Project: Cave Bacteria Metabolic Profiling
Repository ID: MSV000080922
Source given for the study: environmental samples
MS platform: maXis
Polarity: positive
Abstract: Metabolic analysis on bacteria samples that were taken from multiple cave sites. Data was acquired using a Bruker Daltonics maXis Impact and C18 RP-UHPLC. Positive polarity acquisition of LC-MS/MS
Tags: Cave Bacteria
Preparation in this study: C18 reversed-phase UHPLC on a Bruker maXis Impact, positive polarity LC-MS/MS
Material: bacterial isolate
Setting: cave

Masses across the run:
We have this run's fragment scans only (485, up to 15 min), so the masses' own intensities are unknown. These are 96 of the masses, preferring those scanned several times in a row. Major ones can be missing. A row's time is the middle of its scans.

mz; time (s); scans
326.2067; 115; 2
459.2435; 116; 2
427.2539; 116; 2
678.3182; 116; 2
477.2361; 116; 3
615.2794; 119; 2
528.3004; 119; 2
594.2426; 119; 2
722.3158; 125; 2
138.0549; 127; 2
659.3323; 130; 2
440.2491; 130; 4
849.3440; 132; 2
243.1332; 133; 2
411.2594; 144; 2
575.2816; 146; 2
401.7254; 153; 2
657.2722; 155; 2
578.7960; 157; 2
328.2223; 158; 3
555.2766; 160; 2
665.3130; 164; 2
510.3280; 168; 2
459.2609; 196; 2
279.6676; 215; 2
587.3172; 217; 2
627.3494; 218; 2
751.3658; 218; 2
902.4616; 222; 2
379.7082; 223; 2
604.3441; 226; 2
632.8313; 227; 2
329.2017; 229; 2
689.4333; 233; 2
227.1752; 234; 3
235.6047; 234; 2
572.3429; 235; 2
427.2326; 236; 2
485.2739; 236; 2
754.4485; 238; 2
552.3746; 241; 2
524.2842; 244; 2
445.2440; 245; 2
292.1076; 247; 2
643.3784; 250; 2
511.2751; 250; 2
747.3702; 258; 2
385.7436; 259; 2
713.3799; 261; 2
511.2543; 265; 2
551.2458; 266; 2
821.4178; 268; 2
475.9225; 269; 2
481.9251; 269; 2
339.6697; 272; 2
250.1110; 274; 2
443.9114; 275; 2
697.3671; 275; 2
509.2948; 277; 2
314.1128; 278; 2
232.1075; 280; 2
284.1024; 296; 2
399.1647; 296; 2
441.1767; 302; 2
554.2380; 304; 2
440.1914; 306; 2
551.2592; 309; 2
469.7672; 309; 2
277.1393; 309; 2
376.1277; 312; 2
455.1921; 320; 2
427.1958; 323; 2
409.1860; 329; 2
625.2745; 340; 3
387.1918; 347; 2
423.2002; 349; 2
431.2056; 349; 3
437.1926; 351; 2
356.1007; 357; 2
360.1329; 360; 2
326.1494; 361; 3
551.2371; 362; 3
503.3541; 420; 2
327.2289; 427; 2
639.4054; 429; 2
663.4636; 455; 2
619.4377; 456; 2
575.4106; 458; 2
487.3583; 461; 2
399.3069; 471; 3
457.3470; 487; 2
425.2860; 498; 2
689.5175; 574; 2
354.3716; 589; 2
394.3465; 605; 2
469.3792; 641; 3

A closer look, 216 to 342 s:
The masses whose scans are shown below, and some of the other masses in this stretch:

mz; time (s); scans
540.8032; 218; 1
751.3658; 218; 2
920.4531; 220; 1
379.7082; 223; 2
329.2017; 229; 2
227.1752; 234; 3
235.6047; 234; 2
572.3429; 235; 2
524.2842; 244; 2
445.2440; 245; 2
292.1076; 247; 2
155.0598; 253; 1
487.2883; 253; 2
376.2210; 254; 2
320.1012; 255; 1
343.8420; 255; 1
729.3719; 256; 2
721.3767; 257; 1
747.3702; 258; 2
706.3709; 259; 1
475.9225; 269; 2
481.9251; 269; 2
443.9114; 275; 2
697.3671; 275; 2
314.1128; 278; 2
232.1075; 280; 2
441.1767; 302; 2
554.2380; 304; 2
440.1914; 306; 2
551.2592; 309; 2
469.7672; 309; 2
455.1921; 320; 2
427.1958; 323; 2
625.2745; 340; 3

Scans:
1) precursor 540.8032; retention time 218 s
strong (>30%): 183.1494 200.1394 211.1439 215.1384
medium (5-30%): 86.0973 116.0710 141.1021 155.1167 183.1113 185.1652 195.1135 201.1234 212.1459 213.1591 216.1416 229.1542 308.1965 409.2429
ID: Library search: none. No formula scored well. Small ions: 116.0710 C5H10NO2+, 86.0973 C5H12N+.

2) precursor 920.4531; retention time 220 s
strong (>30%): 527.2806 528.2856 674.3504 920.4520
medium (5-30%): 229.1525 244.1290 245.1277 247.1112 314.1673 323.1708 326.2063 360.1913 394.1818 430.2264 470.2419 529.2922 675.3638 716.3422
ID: Tentative composition C48H63N7NaO10+. Estimated probability 0.51.

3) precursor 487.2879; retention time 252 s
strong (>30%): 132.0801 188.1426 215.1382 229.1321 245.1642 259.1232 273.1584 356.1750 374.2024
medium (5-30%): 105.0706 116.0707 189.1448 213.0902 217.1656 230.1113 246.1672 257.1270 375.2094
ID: Ion C26H39N4O5+, likely [M+H]+ of C26H38N4O5; structure open. This scan alone may not settle the call. Estimated probability 0.72.
Fragment ions:
m/z 105.0706 C8H9+
m/z 116.0707 C5H10NO2+
m/z 132.0801 C9H10N+
m/z 188.1426 C13H18N+
m/z 213.0902 C14H13O2+
m/z 215.1382 C10H19N2O3+
m/z 217.1656 C9H21N4O2+
m/z 230.1113 C9H16N3O4+
m/z 245.1642 C15H21N2O+
m/z 259.1232 C18H15N2+
m/z 356.1750 C23H22N3O+
m/z 375.2094 C24H27N2O2+

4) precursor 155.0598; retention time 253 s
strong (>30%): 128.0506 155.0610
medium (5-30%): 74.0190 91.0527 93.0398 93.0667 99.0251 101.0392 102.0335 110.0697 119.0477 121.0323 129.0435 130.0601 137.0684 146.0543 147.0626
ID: Ion C10H7N2+, likely [M+H]+ of C10H6N2; structure open.

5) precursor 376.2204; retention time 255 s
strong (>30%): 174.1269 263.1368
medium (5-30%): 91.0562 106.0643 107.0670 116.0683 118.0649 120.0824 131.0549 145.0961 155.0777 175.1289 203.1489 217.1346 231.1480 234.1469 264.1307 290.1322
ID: Tentative composition C20H30N3O4+. This scan alone may not settle the call. Estimated probability 0.85.
Fragment ions:
m/z 106.0643 C7H8N+
m/z 118.0649 C8H8N+
m/z 120.0824 C8H10N+
m/z 145.0961 C6H13N2O2+
m/z 174.1269 C12H16N+
m/z 217.1346 C13H17N2O+
m/z 231.1480 C14H19N2O+
m/z 263.1368 C14H19N2O3+

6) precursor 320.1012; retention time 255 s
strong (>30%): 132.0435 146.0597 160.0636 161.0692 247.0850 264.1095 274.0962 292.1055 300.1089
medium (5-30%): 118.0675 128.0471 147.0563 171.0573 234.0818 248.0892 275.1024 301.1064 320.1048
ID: Likely calcium adduct ion: CaC12H21N2O4Na+. Estimated probability 0.50.

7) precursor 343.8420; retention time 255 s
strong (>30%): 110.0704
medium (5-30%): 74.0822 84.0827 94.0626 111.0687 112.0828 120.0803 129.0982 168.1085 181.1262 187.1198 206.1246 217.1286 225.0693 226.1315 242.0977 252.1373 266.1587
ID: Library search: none. No formula scored well. Small ions: 84.0827 C5H10N+.

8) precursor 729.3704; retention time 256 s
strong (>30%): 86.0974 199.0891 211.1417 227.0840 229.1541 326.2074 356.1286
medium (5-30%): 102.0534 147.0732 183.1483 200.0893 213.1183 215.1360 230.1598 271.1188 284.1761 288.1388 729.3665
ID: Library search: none. No formula scored well. Small ions: 102.0534 C4H8NO2+, 86.0974 C5H12N+.

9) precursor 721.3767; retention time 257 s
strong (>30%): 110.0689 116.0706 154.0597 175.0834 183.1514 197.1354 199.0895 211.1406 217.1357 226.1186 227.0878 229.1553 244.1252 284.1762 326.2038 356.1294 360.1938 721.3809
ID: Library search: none. No formula scored well. Small ions: 116.0706 C5H10NO2+.

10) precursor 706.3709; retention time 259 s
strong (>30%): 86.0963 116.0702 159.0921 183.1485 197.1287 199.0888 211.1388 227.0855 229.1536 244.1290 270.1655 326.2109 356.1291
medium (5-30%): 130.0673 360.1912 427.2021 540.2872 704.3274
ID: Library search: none. No formula scored well. Small ions: 116.0702 C5H10NO2+, 86.0963 C5H12N+.

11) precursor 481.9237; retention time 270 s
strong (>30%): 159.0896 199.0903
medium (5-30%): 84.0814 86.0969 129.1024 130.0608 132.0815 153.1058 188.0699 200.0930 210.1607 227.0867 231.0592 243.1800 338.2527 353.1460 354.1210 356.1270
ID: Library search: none. No formula scored well. Small ions: 86.0969 C5H12N+, 84.0814 C5H10N+.

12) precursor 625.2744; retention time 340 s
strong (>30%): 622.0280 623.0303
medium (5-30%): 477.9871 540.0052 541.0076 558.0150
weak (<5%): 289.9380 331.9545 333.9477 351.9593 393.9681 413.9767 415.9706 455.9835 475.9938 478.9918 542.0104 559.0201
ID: Tentative composition C24H51O14P2+. This scan alone may not settle the call. Much of the strong signal is not assigned to this ion.

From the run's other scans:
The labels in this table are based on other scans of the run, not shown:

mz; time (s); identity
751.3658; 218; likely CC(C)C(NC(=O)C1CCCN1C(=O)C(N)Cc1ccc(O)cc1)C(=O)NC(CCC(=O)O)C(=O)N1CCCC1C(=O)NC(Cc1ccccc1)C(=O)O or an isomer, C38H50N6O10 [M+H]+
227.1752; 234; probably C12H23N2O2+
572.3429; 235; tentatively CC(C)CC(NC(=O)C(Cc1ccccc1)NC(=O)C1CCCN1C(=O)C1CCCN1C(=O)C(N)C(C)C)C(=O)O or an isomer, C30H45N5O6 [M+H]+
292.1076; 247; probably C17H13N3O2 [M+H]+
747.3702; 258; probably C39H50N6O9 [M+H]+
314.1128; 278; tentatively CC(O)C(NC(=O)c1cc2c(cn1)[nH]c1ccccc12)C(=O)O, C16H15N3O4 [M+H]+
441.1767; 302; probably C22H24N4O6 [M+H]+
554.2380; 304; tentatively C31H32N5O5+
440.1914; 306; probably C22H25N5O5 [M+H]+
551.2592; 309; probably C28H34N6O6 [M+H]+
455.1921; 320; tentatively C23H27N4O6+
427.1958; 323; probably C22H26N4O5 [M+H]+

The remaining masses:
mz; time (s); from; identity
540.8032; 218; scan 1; not assigned
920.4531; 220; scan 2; tentatively C48H63N7NaO10+
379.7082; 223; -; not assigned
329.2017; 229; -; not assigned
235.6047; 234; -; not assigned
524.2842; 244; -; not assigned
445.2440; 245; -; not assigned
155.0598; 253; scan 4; probably C10H6N2 [M+H]+
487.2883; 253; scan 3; probably C26H38N4O5 [M+H]+
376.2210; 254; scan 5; tentatively C20H30N3O4+
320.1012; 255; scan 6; probably a calcium adduct ion
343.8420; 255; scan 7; not assigned
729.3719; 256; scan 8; not assigned
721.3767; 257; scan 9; not assigned
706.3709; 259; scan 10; not assigned
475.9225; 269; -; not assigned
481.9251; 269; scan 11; not assigned
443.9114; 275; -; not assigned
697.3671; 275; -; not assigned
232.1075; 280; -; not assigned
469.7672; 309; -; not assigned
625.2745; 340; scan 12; tentatively C24H51O14P2+ (the spectrum may be mixed)